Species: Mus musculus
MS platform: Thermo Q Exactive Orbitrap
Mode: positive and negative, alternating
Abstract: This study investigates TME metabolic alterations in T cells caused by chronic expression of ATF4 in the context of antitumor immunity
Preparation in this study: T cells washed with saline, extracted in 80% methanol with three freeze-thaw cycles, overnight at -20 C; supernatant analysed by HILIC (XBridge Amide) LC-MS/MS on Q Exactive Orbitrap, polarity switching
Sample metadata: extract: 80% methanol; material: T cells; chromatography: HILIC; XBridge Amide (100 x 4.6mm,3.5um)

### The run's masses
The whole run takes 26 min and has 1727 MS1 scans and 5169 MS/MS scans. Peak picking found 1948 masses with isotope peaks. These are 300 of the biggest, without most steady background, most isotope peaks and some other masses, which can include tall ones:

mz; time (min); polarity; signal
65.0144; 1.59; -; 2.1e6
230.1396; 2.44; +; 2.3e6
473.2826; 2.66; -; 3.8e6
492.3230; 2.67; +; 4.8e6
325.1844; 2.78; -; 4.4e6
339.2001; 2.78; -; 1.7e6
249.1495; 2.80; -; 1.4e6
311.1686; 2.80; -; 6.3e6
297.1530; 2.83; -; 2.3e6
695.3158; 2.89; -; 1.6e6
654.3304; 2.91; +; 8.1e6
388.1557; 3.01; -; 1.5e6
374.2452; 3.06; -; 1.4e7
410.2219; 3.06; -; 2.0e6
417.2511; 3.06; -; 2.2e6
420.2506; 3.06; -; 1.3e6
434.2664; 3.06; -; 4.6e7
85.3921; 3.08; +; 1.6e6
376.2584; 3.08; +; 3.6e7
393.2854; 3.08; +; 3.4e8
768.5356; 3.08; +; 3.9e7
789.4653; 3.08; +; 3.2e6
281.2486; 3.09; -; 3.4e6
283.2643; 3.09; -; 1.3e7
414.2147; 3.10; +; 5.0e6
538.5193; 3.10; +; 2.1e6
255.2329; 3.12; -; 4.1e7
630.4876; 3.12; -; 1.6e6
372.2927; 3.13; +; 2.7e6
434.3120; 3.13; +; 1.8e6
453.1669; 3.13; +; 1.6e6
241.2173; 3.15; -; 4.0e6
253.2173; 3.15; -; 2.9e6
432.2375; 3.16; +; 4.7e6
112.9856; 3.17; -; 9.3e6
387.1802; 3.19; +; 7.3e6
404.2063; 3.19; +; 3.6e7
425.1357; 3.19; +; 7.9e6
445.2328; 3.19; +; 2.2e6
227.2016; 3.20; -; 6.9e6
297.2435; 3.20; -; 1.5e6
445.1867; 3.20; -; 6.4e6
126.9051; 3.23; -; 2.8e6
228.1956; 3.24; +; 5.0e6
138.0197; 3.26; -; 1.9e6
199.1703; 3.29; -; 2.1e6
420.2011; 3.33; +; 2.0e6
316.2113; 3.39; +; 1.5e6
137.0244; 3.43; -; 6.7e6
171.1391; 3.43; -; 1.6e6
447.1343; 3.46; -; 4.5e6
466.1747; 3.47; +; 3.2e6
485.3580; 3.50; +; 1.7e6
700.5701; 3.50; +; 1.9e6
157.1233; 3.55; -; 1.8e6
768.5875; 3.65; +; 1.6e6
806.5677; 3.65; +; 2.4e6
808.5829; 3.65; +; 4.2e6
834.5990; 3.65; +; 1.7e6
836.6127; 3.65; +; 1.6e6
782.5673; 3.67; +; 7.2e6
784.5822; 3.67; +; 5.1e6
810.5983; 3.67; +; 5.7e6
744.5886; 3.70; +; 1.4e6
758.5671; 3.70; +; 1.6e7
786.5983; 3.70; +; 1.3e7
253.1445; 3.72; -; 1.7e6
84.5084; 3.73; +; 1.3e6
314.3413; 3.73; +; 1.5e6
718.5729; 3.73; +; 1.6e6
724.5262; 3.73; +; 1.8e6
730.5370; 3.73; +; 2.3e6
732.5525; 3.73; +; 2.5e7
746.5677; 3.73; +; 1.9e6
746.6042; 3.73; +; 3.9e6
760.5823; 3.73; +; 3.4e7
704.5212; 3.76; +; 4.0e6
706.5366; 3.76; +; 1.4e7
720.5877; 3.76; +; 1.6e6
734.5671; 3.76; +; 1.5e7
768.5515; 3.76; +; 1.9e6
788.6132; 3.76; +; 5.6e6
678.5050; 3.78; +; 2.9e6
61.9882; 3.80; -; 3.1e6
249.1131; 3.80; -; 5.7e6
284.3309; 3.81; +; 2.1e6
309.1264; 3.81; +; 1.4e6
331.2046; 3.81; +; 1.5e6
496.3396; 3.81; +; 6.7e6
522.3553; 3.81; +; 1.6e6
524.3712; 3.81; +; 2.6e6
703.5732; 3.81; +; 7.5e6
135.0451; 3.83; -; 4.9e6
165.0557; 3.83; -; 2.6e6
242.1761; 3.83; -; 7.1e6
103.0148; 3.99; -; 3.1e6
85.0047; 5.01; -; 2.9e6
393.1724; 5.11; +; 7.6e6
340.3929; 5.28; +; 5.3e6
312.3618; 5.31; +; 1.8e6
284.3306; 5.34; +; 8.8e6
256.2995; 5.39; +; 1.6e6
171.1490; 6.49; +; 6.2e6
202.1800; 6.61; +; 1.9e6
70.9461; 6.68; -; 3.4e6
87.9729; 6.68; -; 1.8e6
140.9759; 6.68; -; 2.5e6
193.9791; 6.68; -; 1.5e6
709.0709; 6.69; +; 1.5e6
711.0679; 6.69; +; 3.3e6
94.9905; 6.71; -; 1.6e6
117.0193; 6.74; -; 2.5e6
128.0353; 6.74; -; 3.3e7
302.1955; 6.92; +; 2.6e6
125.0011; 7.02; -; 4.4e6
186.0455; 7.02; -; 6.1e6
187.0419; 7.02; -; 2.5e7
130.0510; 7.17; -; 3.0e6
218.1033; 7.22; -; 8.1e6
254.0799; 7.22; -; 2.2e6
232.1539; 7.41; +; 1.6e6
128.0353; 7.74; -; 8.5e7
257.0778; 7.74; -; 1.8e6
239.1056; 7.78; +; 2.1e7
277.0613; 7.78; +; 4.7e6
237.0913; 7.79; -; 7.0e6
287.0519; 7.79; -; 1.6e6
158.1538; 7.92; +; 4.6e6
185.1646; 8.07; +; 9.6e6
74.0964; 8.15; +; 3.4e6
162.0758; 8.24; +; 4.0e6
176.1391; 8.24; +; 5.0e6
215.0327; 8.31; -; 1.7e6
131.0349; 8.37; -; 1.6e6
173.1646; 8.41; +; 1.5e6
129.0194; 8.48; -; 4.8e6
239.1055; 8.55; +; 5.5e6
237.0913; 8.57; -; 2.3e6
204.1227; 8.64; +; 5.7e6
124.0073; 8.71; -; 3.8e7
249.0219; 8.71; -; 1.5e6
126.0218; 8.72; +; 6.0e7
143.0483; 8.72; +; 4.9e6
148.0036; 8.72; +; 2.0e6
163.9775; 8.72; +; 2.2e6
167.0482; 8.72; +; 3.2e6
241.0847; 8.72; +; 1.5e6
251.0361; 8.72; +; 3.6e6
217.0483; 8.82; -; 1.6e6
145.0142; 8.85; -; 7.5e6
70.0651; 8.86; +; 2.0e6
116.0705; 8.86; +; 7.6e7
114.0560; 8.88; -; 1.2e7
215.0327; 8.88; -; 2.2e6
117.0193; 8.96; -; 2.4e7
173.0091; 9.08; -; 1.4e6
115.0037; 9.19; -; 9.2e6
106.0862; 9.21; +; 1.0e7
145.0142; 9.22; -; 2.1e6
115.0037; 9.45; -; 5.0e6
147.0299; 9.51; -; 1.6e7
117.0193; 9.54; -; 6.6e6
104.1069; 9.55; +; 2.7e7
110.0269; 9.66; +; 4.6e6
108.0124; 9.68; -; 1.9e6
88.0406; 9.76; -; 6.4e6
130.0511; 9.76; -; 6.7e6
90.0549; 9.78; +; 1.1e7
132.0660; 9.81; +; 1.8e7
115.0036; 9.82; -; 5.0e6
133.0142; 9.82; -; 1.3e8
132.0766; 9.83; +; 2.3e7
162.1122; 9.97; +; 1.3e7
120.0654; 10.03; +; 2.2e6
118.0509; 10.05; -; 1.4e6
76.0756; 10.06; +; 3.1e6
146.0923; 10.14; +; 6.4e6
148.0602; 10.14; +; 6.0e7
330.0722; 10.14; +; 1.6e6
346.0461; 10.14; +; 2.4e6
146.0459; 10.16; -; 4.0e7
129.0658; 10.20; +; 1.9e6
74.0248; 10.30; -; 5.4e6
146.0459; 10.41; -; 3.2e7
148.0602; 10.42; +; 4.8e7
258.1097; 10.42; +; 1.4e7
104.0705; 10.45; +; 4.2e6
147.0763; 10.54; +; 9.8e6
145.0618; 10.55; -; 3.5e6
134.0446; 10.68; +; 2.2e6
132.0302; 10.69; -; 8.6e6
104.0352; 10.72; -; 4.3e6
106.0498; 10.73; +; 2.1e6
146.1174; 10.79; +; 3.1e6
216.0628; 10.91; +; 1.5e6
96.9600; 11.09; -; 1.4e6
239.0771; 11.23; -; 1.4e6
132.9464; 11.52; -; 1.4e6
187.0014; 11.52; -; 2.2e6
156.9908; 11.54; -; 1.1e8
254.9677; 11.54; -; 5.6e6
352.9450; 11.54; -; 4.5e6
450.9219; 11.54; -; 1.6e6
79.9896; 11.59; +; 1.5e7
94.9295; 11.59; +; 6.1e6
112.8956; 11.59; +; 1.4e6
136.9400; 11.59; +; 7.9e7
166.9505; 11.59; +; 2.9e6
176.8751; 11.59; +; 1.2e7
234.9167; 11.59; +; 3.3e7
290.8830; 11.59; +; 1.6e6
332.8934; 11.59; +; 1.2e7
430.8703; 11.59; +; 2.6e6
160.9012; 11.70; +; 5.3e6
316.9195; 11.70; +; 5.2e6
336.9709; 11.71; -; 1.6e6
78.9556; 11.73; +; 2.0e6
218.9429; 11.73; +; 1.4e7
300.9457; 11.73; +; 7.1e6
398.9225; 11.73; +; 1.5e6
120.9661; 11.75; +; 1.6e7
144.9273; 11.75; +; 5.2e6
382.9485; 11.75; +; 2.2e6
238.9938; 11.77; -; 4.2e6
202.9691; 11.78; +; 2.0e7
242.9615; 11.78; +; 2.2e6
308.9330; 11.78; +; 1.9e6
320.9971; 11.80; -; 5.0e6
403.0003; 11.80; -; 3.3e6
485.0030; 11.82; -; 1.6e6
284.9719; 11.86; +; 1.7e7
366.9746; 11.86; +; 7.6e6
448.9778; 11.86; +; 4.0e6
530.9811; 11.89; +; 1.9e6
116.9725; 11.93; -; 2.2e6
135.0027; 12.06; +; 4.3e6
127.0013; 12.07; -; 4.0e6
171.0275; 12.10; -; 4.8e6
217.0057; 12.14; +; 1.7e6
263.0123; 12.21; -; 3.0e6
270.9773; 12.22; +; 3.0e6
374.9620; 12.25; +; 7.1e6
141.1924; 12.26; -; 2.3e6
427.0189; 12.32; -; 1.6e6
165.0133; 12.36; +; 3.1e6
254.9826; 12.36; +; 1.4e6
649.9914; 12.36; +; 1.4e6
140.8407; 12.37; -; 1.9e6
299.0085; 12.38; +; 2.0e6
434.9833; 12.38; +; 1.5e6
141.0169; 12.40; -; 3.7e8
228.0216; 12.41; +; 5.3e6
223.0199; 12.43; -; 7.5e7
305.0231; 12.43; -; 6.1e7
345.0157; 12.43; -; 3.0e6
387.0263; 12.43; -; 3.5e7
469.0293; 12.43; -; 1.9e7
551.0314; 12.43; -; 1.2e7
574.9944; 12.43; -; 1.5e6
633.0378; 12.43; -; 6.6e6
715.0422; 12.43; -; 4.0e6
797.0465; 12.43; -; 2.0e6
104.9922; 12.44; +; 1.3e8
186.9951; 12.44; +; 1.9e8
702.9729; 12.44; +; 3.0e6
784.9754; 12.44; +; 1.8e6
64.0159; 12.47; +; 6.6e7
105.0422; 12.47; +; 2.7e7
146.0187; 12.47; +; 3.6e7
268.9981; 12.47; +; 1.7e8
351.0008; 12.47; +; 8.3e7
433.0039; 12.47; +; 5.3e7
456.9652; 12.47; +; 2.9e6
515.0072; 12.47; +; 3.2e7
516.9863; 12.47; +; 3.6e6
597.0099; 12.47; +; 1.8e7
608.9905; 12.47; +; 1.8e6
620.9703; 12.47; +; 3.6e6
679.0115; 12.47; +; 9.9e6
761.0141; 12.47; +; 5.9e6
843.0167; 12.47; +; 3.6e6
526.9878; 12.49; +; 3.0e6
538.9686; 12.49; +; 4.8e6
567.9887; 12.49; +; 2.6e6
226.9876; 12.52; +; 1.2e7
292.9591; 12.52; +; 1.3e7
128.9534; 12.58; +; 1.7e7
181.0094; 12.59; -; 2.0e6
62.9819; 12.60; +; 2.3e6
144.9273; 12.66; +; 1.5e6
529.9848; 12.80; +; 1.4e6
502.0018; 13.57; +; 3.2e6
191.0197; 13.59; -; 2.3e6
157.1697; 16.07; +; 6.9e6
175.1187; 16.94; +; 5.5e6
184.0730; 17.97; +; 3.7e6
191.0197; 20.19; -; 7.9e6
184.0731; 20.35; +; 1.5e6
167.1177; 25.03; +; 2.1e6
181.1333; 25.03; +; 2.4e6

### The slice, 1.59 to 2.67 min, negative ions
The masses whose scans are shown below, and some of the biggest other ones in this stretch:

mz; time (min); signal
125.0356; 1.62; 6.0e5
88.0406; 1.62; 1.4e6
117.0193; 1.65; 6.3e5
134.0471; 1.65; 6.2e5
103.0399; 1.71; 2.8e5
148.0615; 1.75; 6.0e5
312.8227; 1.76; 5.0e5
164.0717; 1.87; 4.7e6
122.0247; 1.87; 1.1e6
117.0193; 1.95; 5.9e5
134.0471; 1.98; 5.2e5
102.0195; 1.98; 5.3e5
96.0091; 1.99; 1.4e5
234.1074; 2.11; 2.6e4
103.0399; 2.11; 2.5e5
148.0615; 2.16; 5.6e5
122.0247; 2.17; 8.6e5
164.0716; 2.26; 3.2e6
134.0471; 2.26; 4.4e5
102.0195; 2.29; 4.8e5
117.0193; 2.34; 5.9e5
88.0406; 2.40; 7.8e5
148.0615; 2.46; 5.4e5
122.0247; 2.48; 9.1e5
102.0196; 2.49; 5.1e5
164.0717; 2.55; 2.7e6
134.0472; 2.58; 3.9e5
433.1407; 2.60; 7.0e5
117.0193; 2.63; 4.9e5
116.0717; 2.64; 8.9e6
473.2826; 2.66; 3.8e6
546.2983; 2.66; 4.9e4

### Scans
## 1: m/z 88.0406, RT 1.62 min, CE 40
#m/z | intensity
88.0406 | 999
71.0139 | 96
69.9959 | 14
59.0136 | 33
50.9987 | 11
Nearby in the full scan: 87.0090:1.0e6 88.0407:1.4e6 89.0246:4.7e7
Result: Peaks explained: 71.0139 C3H3O2-, 59.0136 C2H3O2-. Likely formula C3H7NO2 ([M-H]-, ion C3H6NO2-). (p = 0.91).
Ranked candidates for C3H7NO2 [M-H]-:
beta-Alanine, NCCC(=O)O, p=48%
something else, p=52%

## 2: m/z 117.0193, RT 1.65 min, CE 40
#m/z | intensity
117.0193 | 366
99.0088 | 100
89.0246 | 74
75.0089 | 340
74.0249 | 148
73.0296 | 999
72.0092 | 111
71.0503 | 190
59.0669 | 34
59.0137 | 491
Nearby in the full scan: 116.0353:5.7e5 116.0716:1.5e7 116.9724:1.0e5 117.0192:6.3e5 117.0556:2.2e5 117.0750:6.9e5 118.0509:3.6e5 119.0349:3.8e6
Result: Assigned ions: 99.0088 C4H3O3-, 75.0089 C2H3O3-, 73.0296 C3H5O2-, 59.0137 C2H3O2-. Composition C4H5O4-; not identified further. (p = 1.00)

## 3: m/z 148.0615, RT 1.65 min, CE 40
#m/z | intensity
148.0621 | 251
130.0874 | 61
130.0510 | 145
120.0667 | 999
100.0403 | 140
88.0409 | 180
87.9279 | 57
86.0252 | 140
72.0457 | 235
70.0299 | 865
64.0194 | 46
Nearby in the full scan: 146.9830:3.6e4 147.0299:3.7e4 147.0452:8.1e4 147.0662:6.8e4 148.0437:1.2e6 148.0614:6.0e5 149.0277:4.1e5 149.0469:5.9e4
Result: Assigned ions: 120.0667 C4H10NO3-, 88.0409 C3H6NO2-, 72.0457 C3H6NO-, 70.0299 C3H4NO-. Composition C5H10NO4-; not identified further. (p = 1.00)

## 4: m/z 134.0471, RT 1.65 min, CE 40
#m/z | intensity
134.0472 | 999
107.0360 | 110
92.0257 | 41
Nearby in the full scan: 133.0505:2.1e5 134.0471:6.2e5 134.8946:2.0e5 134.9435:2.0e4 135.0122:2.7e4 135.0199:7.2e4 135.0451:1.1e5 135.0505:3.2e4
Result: Fragment formulas: 107.0360 C4H3N4-, 92.0257 C4H2N3-. Composition C5H4N5-; not identified further. (p = 1.00)

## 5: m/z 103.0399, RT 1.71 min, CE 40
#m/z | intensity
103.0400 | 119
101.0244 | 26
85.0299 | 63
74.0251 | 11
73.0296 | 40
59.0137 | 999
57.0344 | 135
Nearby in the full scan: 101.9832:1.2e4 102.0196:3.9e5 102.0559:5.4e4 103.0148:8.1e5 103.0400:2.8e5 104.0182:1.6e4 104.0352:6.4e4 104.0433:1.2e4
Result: Peaks explained: 85.0299 C4H5O2-, 73.0296 C3H5O2-, 59.0137 C2H3O2-, 57.0344 C3H5O-. Composition C4H7O3-; not identified further. (p = 1.00)

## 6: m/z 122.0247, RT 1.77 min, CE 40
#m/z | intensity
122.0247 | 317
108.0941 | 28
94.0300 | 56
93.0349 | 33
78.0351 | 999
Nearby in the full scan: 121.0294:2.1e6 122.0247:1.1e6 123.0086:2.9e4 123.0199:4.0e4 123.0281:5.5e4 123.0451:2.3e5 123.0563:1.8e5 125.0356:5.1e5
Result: Assigned ions: 94.0300 C5H4NO-, 78.0351 C5H4N-. Likely formula C6H5NO2 ([M-H]-, ion C6H4NO2-). (p = 0.99). Class: Pyridines and derivatives.
Ranked candidates for C6H5NO2 [M-H]-:
nicotinic acid, O=C(O)c1cccnc1, p=18%
Isonicotinic acid, O=C(O)c1ccncc1, p=6%
3,4-didehydro-1,2-dihydropyridine-6-carboxylic acid, O=C(O)C1=CC#CCN1, p=4%
something else, p=72%

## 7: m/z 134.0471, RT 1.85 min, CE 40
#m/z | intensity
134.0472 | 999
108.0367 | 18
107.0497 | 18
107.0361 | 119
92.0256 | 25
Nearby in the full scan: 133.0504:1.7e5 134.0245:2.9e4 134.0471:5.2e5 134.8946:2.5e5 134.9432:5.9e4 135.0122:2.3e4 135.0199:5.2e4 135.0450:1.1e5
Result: Composition C5H4N5-; not identified further. (p = 1.00)

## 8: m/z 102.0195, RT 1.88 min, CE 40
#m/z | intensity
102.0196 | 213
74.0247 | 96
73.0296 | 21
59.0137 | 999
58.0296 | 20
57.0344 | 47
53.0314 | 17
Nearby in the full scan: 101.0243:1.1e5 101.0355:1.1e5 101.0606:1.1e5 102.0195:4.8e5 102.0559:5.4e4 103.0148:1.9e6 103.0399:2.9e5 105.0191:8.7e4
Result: Fragment formulas: 74.0247 C2H4NO2-, 59.0137 C2H3O2-. Likely formula C3H5NO3 ([M-H]-, ion C3H4NO3-). (p = 0.99).
Ranked candidates for C3H5NO3 [M-H]-:
N-formyl-N-hydroxyacetamide, CC(=O)N(O)C=O, p=15%
N-formylglycine, O=CNCC(=O)O, p=9%
3-hydroxy-2-oxopropanamide, NC(=O)C(=O)CO (in silico), p=3%
something else, p=73%

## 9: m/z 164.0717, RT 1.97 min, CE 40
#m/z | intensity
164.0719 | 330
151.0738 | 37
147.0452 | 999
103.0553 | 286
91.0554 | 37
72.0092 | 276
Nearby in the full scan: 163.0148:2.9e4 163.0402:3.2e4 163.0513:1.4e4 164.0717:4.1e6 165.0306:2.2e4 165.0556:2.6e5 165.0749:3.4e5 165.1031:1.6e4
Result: [M-H]- of C9H11NO2: Phenylalanine, NC(Cc1ccccc1)C(=O)O, or an isomer much like it. (p = 0.95). Class: Carboxylic acids and derivatives.
Ranked candidates for C9H11NO2 [M-H]-:
Phenylalanine, NC(Cc1ccccc1)C(=O)O, p=48%
something else, p=52%

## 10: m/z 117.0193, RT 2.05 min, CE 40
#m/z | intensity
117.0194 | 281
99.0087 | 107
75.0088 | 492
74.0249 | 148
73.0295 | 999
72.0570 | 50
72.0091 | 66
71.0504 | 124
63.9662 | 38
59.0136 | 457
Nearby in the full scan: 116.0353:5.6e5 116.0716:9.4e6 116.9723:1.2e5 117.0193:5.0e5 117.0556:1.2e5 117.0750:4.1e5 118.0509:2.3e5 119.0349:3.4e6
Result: Assigned product ions: 75.0088 C2H3O3-, 73.0295 C3H5O2-. Composition C4H5O4-; not identified further. (p = 1.00)

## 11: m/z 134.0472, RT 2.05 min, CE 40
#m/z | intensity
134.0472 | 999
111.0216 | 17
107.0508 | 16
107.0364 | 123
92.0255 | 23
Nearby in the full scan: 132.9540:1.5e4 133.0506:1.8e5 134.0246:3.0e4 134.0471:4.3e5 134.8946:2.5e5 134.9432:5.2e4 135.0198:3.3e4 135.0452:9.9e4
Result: Assigned ions: 107.0364 C4H3N4-, 92.0255 C4H2N3-. Composition C5H4N5-; not identified further. (p = 1.00)

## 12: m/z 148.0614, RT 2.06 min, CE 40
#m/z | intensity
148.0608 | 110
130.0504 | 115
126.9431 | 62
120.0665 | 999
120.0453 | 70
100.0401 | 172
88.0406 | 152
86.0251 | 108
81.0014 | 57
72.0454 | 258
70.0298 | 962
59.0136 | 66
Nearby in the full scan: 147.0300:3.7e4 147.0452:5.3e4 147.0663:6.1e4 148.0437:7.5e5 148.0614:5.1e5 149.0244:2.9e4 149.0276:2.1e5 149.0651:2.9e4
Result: Fragment formulas: 130.0504 C5H8NO3-, 120.0665 C4H10NO3-, 100.0401 C4H6NO2-, 88.0406 C3H6NO2-, 72.0454 C3H6NO-, 70.0298 C3H4NO-. Composition C5H10NO4-; not identified further. (p = 1.00)

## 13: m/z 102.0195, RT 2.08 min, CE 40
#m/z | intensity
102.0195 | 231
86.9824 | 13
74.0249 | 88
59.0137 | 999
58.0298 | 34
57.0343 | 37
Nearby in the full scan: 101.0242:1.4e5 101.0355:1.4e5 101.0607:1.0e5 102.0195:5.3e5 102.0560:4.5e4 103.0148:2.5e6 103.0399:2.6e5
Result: Likely formula C3H5NO3 ([M-H]-, ion C3H4NO3-). (p = 0.99).
Ranked candidates for C3H5NO3 [M-H]-:
N-formyl-N-hydroxyacetamide, CC(=O)N(O)C=O, p=15%
N-formylglycine, O=CNCC(=O)O, p=9%
3-hydroxy-2-oxopropanamide, NC(=O)C(=O)CO (in silico), p=3%
something else, p=73%

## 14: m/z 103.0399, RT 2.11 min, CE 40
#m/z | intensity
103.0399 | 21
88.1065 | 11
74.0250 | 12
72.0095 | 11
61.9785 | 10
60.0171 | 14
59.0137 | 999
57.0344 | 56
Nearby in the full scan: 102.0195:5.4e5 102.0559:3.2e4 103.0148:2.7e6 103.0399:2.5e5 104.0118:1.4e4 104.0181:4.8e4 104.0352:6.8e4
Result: Composition C4H7O3-; not identified further. (p = 1.00)

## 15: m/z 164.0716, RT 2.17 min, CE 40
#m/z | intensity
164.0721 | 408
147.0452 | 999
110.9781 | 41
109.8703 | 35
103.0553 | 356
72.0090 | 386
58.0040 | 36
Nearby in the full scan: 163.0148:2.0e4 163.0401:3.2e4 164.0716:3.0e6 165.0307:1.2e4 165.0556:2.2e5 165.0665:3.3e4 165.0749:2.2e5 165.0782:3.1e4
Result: Assigned ions: 147.0452 C9H7O2-, 72.0090 C2H2NO2-. [M-H]- of C9H11NO2: Phenylalanine, NC(Cc1ccccc1)C(=O)O, or an isomer much like it. (p = 0.94).
Ranked candidates for C9H11NO2 [M-H]-:
Phenylalanine, NC(Cc1ccccc1)C(=O)O, p=48%
something else, p=52%

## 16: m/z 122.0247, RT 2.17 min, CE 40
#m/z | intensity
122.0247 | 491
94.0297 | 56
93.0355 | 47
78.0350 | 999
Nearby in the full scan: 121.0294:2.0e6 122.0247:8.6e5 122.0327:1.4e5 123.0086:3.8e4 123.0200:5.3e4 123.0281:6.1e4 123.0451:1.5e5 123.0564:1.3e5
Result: Assigned ions: 94.0297 C5H4NO-, 78.0350 C5H4N-. Likely formula C6H5NO2 ([M-H]-, ion C6H4NO2-). (p = 0.99).
Ranked candidates for C6H5NO2 [M-H]-:
nicotinic acid, O=C(O)c1cccnc1, p=18%
Isonicotinic acid, O=C(O)c1ccncc1, p=6%
3,4-didehydro-1,2-dihydropyridine-6-carboxylic acid, O=C(O)C1=CC#CCN1, p=4%
something else, p=72%

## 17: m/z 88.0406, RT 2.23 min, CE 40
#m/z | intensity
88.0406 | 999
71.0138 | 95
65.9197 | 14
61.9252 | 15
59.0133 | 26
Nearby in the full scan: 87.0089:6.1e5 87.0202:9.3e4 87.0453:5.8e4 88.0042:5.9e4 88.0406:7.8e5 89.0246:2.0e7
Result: Fragments: 71.0138 C3H3O2-, 59.0133 C2H3O2-. Likely formula C3H7NO2 ([M-H]-, ion C3H6NO2-). (p = 0.98)

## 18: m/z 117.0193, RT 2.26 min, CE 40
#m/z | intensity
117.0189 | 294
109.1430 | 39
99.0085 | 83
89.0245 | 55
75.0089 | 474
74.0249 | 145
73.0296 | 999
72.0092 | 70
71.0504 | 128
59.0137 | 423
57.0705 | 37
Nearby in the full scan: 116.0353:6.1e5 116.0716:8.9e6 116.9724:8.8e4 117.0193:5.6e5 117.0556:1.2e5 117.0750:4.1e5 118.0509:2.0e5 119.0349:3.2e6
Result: Composition C4H5O4-; not identified further. (p = 1.00)

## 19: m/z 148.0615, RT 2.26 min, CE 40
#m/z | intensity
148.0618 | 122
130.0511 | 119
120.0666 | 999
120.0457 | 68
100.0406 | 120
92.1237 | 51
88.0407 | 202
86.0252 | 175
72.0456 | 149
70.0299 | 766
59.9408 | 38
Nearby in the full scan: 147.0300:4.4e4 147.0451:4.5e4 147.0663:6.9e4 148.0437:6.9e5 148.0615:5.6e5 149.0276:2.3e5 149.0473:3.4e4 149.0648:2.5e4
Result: Assigned product ions: 120.0666 C4H10NO3-, 88.0407 C3H6NO2-, 70.0299 C3H4NO-. Composition C5H10NO4-; not identified further. (p = 1.00)

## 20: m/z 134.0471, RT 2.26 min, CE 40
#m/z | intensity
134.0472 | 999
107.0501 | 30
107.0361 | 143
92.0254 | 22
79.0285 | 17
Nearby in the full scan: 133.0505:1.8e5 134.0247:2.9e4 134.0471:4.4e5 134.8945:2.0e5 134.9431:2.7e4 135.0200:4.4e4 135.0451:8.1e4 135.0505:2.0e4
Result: Fragments: 107.0361 C4H3N4-, 92.0254 C4H2N3-. Composition C5H4N5-; not identified further. (p = 1.00)

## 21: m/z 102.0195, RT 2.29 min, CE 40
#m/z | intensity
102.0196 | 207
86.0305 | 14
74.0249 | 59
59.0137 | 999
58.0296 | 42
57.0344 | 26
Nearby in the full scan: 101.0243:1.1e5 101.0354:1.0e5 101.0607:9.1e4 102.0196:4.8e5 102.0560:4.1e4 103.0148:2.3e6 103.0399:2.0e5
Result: Fragment formulas: 74.0249 C2H4NO2-, 59.0137 C2H3O2-. Likely formula C3H5NO3 ([M-H]-, ion C3H4NO3-). (p = 0.99).
Ranked candidates for C3H5NO3 [M-H]-:
N-formyl-N-hydroxyacetamide, CC(=O)N(O)C=O, p=15%
N-formylglycine, O=CNCC(=O)O, p=9%
3-hydroxy-2-oxopropanamide, NC(=O)C(=O)CO (in silico), p=3%
something else, p=73%

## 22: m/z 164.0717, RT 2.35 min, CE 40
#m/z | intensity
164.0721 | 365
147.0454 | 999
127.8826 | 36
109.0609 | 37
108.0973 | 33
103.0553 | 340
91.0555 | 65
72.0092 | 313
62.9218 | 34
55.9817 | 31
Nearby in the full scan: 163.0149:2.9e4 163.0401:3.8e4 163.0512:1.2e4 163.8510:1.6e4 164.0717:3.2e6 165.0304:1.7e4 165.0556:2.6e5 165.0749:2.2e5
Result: Peaks explained: 147.0454 C9H7O2-, 103.0553 C8H7-. [M-H]- of C9H11NO2: Phenylalanine, NC(Cc1ccccc1)C(=O)O, or an isomer much like it. (p = 0.94). Class: Carboxylic acids and derivatives.
Ranked candidates for C9H11NO2 [M-H]-:
Phenylalanine, NC(Cc1ccccc1)C(=O)O, p=48%
something else, p=52%

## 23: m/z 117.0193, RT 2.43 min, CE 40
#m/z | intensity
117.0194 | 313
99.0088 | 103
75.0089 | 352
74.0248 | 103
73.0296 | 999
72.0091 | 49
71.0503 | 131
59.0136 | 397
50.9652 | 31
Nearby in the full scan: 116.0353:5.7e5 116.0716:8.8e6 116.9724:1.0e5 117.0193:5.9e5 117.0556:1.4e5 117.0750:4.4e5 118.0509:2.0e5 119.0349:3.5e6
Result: Assigned ions: 99.0088 C4H3O3-, 75.0089 C2H3O3-, 73.0296 C3H5O2-, 59.0136 C2H3O2-. Composition C4H5O4-; not identified further. (p = 1.00)

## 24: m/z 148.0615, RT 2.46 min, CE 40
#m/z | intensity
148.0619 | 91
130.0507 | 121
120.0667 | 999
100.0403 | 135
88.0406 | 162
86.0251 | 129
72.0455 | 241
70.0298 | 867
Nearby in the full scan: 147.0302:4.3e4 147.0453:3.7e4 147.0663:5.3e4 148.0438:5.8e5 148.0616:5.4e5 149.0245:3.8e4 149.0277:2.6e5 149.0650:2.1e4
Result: Fragments: 120.0667 C4H10NO3-, 70.0298 C3H4NO-. Composition C5H10NO4-; not identified further. (p = 1.00)

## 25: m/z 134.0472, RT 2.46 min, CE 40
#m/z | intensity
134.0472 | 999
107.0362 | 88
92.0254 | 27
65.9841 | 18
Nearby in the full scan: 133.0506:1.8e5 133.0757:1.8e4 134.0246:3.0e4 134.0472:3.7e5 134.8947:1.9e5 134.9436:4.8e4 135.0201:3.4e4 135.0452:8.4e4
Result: Assigned product ions: 107.0362 C4H3N4-, 92.0254 C4H2N3-. Composition C5H4N5-; not identified further. (p = 1.00)

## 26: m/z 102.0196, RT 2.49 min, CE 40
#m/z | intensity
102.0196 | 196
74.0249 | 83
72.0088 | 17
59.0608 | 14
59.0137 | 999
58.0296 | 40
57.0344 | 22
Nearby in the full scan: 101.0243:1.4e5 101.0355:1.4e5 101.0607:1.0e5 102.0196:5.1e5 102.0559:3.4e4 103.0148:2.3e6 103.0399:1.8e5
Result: Fragments: 74.0249 C2H4NO2-, 59.0137 C2H3O2-, 58.0296 C2H4NO-. Likely formula C3H5NO3 ([M-H]-, ion C3H4NO3-). (p = 0.99).
Ranked candidates for C3H5NO3 [M-H]-:
N-formyl-N-hydroxyacetamide, CC(=O)N(O)C=O, p=15%
N-formylglycine, O=CNCC(=O)O, p=9%
3-hydroxy-2-oxopropanamide, NC(=O)C(=O)CO (in silico), p=3%
something else, p=73%

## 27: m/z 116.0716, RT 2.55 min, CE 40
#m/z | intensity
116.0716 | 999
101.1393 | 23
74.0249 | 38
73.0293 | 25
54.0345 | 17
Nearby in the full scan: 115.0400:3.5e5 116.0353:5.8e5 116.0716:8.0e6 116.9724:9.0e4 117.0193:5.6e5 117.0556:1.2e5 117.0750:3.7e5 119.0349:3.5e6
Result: Assigned product ions: 74.0249 C2H4NO2-, 73.0293 C3H5O2-, 54.0345 C3H4N-. Composition C5H10NO2-; not identified further. (p = 0.98)

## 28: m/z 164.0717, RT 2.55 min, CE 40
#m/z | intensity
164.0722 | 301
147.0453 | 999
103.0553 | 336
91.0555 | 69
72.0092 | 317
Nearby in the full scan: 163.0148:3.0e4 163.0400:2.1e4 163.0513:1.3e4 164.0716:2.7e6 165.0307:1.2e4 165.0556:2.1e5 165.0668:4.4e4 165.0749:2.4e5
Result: Assigned ions: 147.0453 C9H7O2-, 103.0553 C8H7-. [M-H]- of C9H11NO2: Phenylalanine, NC(Cc1ccccc1)C(=O)O, or an isomer much like it. (p = 0.95).
Ranked candidates for C9H11NO2 [M-H]-:
Phenylalanine, NC(Cc1ccccc1)C(=O)O, p=48%
something else, p=52%

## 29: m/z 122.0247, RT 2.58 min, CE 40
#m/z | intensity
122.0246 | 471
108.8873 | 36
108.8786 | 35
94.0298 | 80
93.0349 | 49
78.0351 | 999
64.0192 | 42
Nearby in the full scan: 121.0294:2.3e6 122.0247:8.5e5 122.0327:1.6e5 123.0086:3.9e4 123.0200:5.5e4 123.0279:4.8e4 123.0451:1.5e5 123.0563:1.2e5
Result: Likely formula C6H5NO2 ([M-H]-, ion C6H4NO2-). (p = 0.99).
Ranked candidates for C6H5NO2 [M-H]-:
nicotinic acid, O=C(O)c1cccnc1, p=18%
Isonicotinic acid, O=C(O)c1ccncc1, p=6%
3,4-didehydro-1,2-dihydropyridine-6-carboxylic acid, O=C(O)C1=CC#CCN1, p=4%
something else, p=72%

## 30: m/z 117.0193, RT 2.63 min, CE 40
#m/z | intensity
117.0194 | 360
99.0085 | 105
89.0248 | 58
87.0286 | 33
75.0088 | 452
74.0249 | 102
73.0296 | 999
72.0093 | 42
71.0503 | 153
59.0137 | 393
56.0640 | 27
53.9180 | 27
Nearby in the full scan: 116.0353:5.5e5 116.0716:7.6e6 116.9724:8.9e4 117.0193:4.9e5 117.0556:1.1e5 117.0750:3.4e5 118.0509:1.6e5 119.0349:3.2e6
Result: Assigned ions: 75.0088 C2H3O3-, 73.0296 C3H5O2-. Composition C4H5O4-; not identified further. (p = 1.00)

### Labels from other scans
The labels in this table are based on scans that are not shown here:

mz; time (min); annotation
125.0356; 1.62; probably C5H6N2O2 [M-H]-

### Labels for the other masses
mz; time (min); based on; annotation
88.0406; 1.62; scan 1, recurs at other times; probably C3H7NO2 [M-H]- (perhaps background, or a peak's tail)
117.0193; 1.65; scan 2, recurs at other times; C4H5O4- (perhaps background, or a peak's tail)
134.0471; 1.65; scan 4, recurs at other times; C5H4N5- (perhaps background, or a peak's tail)
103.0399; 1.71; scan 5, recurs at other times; C4H7O3- (perhaps background, or a peak's tail)
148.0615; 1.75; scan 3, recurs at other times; C5H10NO4- (perhaps background, or a peak's tail)
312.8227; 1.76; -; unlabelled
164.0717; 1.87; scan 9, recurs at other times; Phenylalanine or an isomer, C9H11NO2 [M-H]- (perhaps background, or a peak's tail)
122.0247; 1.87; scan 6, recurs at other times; probably C6H5NO2 [M-H]- (perhaps background, or a peak's tail)
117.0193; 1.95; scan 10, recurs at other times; C4H5O4- (perhaps background, or a peak's tail)
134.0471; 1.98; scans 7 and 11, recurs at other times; C5H4N5- (perhaps background, or a peak's tail)
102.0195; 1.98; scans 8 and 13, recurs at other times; probably C3H5NO3 [M-H]- (perhaps background, or a peak's tail)
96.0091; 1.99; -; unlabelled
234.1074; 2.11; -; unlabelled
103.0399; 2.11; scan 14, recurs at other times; C4H7O3- (perhaps background, or a peak's tail)
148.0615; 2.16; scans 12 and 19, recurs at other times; C5H10NO4- (perhaps background, or a peak's tail)
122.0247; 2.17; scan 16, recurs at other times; probably C6H5NO2 [M-H]- (perhaps background, or a peak's tail)
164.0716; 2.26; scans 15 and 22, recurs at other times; Phenylalanine or an isomer, C9H11NO2 [M-H]- (perhaps background, or a peak's tail)
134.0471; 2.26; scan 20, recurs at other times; C5H4N5- (perhaps background, or a peak's tail)
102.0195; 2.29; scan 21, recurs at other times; probably C3H5NO3 [M-H]- (perhaps background, or a peak's tail)
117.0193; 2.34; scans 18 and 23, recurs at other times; C4H5O4- (perhaps background, or a peak's tail)
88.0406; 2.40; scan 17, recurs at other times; probably C3H7NO2 [M-H]- (perhaps background, or a peak's tail)
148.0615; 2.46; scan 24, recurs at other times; C5H10NO4- (perhaps background, or a peak's tail)
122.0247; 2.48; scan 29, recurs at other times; probably C6H5NO2 [M-H]- (perhaps background, or a peak's tail)
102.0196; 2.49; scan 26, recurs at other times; probably C3H5NO3 [M-H]- (perhaps background, or a peak's tail)
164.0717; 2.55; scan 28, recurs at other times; Phenylalanine or an isomer, C9H11NO2 [M-H]- (perhaps background, or a peak's tail)
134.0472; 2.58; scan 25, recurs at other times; C5H4N5- (perhaps background, or a peak's tail)
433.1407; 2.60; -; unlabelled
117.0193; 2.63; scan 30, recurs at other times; C4H5O4- (perhaps background, or a peak's tail)
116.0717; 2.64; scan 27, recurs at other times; C5H10NO2- (perhaps background, or a peak's tail)
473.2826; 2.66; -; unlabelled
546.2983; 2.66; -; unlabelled